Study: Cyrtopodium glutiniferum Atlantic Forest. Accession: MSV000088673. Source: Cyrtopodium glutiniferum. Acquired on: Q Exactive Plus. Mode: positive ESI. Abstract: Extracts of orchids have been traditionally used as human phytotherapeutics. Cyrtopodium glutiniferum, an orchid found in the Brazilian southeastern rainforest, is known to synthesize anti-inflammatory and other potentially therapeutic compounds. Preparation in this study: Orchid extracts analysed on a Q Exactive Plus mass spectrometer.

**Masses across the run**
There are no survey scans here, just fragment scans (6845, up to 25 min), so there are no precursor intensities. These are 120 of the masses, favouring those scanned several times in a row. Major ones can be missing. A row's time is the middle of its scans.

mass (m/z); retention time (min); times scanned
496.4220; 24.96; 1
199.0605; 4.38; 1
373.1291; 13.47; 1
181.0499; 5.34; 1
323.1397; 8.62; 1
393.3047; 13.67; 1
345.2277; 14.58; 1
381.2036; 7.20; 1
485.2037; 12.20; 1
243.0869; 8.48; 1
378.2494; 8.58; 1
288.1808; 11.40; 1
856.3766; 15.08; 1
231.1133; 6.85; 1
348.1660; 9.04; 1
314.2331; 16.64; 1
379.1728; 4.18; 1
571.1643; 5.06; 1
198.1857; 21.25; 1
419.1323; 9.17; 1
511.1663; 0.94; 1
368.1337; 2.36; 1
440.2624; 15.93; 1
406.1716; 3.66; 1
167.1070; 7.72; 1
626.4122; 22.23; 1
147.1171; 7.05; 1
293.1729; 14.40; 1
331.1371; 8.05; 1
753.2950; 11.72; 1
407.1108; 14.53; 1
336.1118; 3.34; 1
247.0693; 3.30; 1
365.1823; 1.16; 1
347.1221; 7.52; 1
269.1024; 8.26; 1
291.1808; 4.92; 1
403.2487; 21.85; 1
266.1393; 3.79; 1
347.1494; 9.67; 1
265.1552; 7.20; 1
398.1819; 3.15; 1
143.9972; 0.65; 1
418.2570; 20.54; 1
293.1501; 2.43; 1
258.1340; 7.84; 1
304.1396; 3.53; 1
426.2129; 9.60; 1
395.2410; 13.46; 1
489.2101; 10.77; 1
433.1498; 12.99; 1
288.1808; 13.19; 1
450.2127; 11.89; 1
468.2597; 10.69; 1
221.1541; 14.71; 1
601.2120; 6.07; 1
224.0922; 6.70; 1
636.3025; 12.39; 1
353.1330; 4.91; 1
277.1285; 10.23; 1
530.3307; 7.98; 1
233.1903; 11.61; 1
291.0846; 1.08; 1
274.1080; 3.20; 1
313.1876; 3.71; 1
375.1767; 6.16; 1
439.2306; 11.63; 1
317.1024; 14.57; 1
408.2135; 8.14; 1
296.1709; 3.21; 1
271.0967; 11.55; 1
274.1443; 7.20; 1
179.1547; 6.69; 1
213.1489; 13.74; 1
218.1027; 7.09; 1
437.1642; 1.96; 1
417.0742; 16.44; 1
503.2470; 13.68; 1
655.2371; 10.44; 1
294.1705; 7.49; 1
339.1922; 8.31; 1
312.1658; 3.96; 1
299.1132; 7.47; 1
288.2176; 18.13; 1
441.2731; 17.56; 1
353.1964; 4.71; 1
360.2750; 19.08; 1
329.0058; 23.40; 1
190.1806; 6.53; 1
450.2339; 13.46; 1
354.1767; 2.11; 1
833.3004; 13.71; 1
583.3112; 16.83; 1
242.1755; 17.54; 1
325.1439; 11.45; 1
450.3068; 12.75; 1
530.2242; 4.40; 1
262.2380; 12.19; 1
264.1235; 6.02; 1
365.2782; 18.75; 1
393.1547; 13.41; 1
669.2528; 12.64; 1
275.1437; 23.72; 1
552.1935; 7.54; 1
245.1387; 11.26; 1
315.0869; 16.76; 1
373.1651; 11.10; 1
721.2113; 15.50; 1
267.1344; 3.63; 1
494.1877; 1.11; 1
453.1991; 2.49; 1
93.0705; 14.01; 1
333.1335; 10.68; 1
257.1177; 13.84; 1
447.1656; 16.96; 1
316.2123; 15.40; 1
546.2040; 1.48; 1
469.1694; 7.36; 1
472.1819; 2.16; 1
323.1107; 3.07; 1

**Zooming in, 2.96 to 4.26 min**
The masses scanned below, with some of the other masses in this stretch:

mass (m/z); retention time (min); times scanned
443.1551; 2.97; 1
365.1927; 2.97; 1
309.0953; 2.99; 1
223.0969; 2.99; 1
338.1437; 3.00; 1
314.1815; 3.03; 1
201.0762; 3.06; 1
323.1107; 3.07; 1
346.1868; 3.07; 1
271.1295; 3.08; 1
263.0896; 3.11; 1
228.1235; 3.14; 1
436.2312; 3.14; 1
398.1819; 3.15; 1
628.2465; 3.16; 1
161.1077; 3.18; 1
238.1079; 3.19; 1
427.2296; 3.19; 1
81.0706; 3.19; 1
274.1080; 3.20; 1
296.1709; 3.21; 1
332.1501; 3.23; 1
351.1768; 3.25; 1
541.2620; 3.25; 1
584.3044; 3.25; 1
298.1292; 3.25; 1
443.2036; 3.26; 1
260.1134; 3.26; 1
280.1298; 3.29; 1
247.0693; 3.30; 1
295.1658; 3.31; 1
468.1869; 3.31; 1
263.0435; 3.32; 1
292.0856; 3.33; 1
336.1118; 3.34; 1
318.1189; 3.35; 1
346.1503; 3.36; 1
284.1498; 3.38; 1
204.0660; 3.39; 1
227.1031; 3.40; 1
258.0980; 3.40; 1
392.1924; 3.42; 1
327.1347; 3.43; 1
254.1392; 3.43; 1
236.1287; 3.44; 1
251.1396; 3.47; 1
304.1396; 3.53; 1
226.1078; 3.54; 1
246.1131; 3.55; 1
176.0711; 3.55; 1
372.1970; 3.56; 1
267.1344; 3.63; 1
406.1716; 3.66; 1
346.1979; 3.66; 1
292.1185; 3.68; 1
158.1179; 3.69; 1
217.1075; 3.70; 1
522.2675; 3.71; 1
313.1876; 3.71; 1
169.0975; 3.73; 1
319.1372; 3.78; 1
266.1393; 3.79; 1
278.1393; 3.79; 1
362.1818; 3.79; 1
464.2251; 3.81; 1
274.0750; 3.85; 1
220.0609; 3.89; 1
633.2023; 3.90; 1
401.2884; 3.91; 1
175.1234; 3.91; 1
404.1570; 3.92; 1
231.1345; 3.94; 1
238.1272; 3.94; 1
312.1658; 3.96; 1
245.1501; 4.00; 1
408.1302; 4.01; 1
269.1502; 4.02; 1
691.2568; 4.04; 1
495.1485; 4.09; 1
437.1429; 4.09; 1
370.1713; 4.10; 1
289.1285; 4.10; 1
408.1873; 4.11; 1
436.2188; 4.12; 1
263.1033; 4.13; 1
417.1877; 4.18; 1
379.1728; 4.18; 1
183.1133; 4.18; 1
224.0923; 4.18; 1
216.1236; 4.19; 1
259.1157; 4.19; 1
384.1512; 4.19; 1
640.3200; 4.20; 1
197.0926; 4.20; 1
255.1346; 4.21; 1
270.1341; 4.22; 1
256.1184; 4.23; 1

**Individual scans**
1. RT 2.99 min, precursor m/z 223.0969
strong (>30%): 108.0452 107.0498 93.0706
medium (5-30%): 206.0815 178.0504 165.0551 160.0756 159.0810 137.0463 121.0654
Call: Losses from the precursor: CH2O2 + H2O to 159.0810. C12H15O4+; most likely C12H14O4 as [M+H]+. No structure assigned. Estimated probability 0.83.

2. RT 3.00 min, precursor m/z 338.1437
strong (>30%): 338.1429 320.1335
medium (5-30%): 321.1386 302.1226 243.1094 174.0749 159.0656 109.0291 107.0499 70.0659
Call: Losses from the precursor: H2O to 320.1335, 2 H2O to 302.1226. Ion formula probably C16H21N2O6+. What was isolated is the M+1 isotope of that ion.

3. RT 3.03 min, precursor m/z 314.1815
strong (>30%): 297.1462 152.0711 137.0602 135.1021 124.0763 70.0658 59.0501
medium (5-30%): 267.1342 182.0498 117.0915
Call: Ion formula probably C12H28NO8+. Estimated probability 0.58.

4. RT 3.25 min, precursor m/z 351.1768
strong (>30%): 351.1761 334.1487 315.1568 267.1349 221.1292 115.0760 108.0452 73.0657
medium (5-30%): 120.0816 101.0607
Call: Losses from the precursor: 2 H2O to 315.1568. Ion formula probably C14H27N2O8+. Estimated probability 0.58.

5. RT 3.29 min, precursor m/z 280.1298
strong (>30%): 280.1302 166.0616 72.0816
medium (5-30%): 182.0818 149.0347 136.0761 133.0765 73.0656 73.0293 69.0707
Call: Ion formula probably C13H18N3O4+. Estimated probability 0.58.

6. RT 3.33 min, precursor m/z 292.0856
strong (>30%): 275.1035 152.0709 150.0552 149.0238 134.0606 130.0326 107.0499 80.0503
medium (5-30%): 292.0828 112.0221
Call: Losses from the precursor: C6H10O5 to 130.0326, C6H12O6 to 112.0221. Ion formula probably C11H18NO6S+. Estimated probability 0.58.

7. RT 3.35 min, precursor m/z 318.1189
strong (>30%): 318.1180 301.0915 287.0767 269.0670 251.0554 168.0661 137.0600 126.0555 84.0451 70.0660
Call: Losses from the precursor: CH5N to 287.0767. Low-mass fragments fit 168.0661 C8H10NO3+, 126.0555 C6H8NO2+, 84.0451 C4H6NO+. No formula scored well. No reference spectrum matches.

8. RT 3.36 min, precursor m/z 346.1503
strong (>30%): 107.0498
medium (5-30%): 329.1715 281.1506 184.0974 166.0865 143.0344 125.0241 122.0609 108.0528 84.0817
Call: Losses from the precursor: C6H10O5 to 184.0974. The ion is C15H24NO8+. A better scan would help confirm this. Estimated probability 0.97.

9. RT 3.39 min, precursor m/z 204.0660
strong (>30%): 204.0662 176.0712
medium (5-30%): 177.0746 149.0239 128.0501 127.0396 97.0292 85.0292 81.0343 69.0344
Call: Losses from the precursor: CO to 176.0712. [M+H]+ of C11H9NO3; a weak lead is 4-methoxyquinoline-2-carboxylic acid, COc1cc(C(=O)O)nc2ccccc12 or something close to it. Estimated probability 0.54.

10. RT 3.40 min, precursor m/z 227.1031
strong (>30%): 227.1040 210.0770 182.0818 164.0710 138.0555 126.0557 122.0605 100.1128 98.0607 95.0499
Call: Losses from the precursor: NH3 to 210.0770, CH3NO to 182.0818, C5H7NO3 to 98.0607. The ion is C10H15N2O4+. Estimated probability 1.00.

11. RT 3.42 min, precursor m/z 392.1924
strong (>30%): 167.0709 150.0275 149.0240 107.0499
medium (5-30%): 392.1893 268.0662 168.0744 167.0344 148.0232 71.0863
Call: Ion formula probably C17H30NO9+. The call may need more than this one scan. Estimated probability 0.68.

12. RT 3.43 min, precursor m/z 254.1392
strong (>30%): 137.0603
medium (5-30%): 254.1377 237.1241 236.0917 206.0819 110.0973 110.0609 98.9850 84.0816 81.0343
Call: Likely COc1cc(CNC(C(=O)O)C(C)C)ccc1O or a close isomer (C13H19NO4, [M+H]+). Estimated probability 0.76.
Structure candidates for C13H19NO4 [M+H]+, most likely first:
  COc1cc(CNC(C(=O)O)C(C)C)ccc1O 0.16
  none of these 0.84

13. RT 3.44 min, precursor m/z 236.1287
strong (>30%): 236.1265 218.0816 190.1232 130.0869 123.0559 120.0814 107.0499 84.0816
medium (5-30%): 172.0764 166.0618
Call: Losses from the precursor: CH2O2 to 190.1232. Low-mass fragments fit 130.0869 C6H12NO2+, 120.0814 C8H10N+, 107.0499 C7H7O+, 84.0816 C5H10N+. No formula scored well. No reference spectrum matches.

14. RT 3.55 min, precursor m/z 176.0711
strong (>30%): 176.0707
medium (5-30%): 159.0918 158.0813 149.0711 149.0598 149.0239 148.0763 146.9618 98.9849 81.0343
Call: Losses from the precursor: HCN to 149.0598, CO to 148.0763. The ion is C10H10NO2+. A better scan would help confirm this.

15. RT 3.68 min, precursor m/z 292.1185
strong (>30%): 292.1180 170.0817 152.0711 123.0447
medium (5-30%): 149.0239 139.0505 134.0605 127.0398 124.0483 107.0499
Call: Ion formula probably C15H18NO5+. Estimated probability 0.69.

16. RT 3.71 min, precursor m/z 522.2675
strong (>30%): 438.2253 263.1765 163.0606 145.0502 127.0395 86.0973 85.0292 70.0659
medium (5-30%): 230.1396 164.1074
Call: Low-mass fragments fit 145.0502 C6H9O4+, 127.0395 C6H7O3+, 86.0973 C5H12N+, 85.0292 C4H5O2+, 70.0659 C4H8N+. No formula scored well. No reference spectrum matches.

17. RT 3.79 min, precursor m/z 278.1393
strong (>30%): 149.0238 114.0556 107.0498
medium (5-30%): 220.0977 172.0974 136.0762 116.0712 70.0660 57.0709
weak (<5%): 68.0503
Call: C15H20NO4+; most likely C15H19NO4 as [M+H]+. No structure assigned. Estimated probability 0.86.

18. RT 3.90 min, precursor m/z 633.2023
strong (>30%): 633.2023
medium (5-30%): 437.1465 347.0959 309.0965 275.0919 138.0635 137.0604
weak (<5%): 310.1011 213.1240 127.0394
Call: Losses from the precursor: C12H20O10 to 309.0965. Low-mass fragments fit 137.0604 C8H9O2+, 127.0394 C6H7O3+. No formula scored well. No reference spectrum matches.

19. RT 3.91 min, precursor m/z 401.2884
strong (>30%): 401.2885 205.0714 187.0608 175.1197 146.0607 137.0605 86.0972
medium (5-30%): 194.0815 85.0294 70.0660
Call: Likely leucylisoleucylarginine, CCC(C)C(NC(=O)C(N)CC(C)C)C(=O)NC(CCCN=C(N)N)C(=O)O or a close isomer (C18H36N6O4, [M+H]+). Estimated probability 0.85.

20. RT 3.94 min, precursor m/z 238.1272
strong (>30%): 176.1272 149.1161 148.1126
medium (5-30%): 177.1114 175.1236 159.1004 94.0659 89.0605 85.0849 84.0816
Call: The ion is C12H17N2O3+. What was isolated is the M+1 isotope of that ion.

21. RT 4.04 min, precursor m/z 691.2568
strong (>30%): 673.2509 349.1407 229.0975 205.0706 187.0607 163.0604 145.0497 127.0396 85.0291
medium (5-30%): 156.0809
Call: Low-mass fragments fit 127.0396 C6H7O3+, 85.0291 C4H5O2+. No formula scored well. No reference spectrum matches.

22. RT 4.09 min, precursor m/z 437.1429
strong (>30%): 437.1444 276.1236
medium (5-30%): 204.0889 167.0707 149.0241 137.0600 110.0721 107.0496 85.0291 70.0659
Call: Low-mass fragments fit 110.0721 C5H8N3+, 107.0496 C7H7O+, 85.0291 C4H5O2+, 70.0659 C4H8N+. Formula candidates: C17H21N6O8+ 0.10. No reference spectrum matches.

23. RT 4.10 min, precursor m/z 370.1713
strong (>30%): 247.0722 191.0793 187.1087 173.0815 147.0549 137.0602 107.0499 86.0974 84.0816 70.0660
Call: The ion is C14H28NO10+. A better scan would help confirm this. Estimated probability 0.97.

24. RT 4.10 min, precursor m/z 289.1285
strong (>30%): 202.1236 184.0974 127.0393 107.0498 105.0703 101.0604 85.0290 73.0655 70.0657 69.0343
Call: Low-mass fragments fit 127.0393 C6H7O3+, 107.0498 C7H7O+, 101.0604 C5H9O2+, 73.0655 C4H9O+, 69.0343 C4H5O+. No formula scored well. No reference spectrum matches.

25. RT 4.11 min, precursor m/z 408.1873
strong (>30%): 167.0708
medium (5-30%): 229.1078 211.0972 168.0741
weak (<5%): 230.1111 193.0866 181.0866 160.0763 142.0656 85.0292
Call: [M+NH4]+ of C17H26O10; a weak lead is COc1cc(CC(O)CO)cc(OC)c1OC1OC(CO)C(O)C(O)C1O or something close to it. Estimated probability 0.52.
Structure candidates for C17H26O10 [M+NH4]+, most likely first:
  COc1cc(CC(O)CO)cc(OC)c1OC1OC(CO)C(O)C(O)C1O 0.44
  Todatriol glucoside, COc1cc(CC(O)COC2OC(CO)C(O)C(O)C2O)cc(O)c1OC 0.10
  COc1cc(CC(O)COC2OC(CO)C(O)C(O)C2O)cc(OC)c1O 0.06
  none of these 0.40

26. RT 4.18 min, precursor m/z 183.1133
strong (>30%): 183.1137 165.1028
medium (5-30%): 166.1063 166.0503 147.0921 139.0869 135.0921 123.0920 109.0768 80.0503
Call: C9H15N2O2+; most likely C9H14N2O2 as [M+H]+. No structure assigned. Estimated probability 0.82.

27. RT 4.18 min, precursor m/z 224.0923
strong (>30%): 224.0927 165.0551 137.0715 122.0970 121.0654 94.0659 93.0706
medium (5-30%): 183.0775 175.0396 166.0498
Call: The ion is C11H14NO4+. Estimated probability 1.00.

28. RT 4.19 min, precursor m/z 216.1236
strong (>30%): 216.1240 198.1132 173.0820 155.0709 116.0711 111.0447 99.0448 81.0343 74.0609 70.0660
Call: C10H18NO4+; most likely C10H17NO4 as [M+H]+. No structure assigned. Estimated probability 0.85.

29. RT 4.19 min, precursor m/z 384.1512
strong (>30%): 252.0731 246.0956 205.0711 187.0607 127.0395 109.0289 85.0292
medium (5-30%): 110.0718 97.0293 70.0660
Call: The ion is C14H26NO11+. Estimated probability 0.97.

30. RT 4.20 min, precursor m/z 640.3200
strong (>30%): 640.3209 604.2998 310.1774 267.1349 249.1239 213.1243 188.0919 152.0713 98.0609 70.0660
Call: Losses from the precursor: 2 H2O to 604.2998. Low-mass fragments fit 152.0713 C8H10NO2+, 98.0609 C5H8NO+, 70.0660 C4H8N+. No formula scored well. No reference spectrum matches.

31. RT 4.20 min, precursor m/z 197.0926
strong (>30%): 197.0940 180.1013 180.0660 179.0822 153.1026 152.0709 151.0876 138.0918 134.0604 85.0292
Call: C9H13N2O3+ fits the precursor's mass; [M+H]+ of C9H12N2O3. Structure not assigned.

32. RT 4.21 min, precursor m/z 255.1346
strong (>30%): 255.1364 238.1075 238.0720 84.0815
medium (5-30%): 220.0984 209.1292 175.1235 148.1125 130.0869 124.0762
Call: Losses from the precursor: H2O + NH3 to 220.0984, CH2O2 to 209.1292. C12H19N2O4+; most likely C12H18N2O4 as [M+H]+. No structure assigned. Estimated probability 0.84.
Structure candidates for C12H18N2O4 [M+H]+, most likely first:
  Furosine, NC(CCCCNCC(=O)c1ccco1)C(=O)O 0.27
  Pyridosine, Cc1cc(=O)c(O)cn1CCCCC(N)C(=O)O 0.07
  6-amino-2-[[2-(furan-2-yl)-2-oxoethyl]amino]hexanoic acid, NCCCCC(NCC(=O)c1ccco1)C(=O)O 0.03
  none of these 0.63

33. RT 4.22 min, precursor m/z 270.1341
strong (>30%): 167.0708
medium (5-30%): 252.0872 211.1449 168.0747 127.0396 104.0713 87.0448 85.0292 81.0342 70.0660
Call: C13H20NO5+; most likely C13H19NO5 as [M+H]+. No structure assigned. Estimated probability 0.98.

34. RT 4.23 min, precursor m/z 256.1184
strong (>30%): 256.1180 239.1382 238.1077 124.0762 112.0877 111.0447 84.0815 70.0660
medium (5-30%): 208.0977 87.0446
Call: The ion is C12H18NO5+. Estimated probability 0.98.

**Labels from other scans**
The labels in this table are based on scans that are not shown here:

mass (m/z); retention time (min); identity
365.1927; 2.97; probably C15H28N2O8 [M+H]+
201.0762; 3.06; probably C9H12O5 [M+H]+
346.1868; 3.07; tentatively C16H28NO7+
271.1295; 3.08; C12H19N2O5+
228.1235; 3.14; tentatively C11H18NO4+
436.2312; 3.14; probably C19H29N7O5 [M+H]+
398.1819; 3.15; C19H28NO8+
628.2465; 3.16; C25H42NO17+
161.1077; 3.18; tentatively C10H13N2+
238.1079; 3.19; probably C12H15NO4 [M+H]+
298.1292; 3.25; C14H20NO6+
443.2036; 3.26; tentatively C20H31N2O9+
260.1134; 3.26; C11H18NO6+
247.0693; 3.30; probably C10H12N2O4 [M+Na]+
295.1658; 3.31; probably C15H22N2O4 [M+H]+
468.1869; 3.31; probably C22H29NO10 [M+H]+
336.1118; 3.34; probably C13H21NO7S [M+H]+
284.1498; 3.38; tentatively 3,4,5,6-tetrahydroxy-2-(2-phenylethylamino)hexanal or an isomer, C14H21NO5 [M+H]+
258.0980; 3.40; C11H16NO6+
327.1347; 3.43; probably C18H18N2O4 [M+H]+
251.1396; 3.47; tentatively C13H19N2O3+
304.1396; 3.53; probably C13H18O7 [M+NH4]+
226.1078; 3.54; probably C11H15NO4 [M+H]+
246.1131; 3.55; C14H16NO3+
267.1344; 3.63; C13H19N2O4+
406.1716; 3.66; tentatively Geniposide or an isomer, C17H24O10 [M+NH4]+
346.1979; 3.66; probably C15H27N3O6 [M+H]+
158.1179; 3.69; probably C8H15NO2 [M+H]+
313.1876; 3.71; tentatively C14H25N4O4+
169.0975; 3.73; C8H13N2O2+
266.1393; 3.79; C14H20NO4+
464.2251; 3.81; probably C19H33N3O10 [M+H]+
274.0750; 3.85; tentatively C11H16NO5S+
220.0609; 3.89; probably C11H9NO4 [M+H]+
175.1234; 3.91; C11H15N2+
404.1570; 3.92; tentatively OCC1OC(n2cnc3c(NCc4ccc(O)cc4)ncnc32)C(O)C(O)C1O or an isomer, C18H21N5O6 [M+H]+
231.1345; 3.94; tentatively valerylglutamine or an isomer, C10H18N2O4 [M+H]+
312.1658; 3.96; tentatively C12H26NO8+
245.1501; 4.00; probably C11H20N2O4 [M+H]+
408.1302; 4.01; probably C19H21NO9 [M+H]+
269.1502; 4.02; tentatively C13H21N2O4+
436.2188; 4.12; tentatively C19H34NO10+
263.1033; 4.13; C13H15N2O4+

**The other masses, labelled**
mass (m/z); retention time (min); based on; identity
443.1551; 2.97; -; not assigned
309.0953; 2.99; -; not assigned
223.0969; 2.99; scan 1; probably C12H14O4 [M+H]+
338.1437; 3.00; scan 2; perhaps an isotope peak of C16H21N2O6+
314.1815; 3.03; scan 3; tentatively C12H28NO8+
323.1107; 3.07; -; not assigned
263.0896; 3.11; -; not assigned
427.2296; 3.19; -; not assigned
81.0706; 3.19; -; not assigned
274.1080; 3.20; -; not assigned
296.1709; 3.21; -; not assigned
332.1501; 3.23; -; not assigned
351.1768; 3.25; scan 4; tentatively C14H27N2O8+
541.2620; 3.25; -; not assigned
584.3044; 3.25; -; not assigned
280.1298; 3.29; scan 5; tentatively C13H18N3O4+
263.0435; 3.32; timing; probably [M+K]+ of the molecule that gives 247.0693 (C10H12N2O4)
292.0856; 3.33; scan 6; tentatively C11H18NO6S+
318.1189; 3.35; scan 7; not assigned
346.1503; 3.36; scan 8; probably C15H24NO8+
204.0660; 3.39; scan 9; tentatively 4-methoxyquinoline-2-carboxylic acid or an isomer, C11H9NO3 [M+H]+
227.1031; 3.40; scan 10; C10H15N2O4+
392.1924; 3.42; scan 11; tentatively C17H30NO9+
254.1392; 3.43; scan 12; likely COc1cc(CNC(C(=O)O)C(C)C)ccc1O or an isomer, C13H19NO4 [M+H]+
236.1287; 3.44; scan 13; not assigned
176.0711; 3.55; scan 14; probably C10H10NO2+
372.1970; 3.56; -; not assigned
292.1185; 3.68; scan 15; tentatively C15H18NO5+
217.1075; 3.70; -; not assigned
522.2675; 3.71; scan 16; not assigned
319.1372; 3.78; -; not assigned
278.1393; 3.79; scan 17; probably C15H19NO4 [M+H]+
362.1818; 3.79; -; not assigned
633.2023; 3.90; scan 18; not assigned
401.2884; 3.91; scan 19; likely leucylisoleucylarginine or an isomer, C18H36N6O4 [M+H]+
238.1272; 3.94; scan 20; perhaps an isotope peak of C12H17N2O3+
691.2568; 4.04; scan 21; not assigned
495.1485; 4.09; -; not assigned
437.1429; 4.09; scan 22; not assigned
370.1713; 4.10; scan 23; probably C14H28NO10+
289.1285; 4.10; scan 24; not assigned
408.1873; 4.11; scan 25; tentatively COc1cc(CC(O)CO)cc(OC)c1OC1OC(CO)C(O)C(O)C1O or an isomer, C17H26O10 [M+NH4]+
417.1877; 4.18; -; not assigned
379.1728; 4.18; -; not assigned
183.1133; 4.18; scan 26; probably C9H14N2O2 [M+H]+
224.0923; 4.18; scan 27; C11H14NO4+
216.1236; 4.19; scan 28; probably C10H17NO4 [M+H]+
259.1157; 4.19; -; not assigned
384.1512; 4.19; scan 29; C14H26NO11+
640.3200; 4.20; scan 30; not assigned
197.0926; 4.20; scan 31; probably C9H12N2O3 [M+H]+
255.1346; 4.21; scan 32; probably C12H18N2O4 [M+H]+
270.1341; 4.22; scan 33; probably C13H19NO5 [M+H]+
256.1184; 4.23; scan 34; C12H18NO5+

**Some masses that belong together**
- At 3.30 min, 2 masses probably come from one molecule, C10H12N2O4: 247.0693 [M+Na]+ and 263.0435 [M+K]+.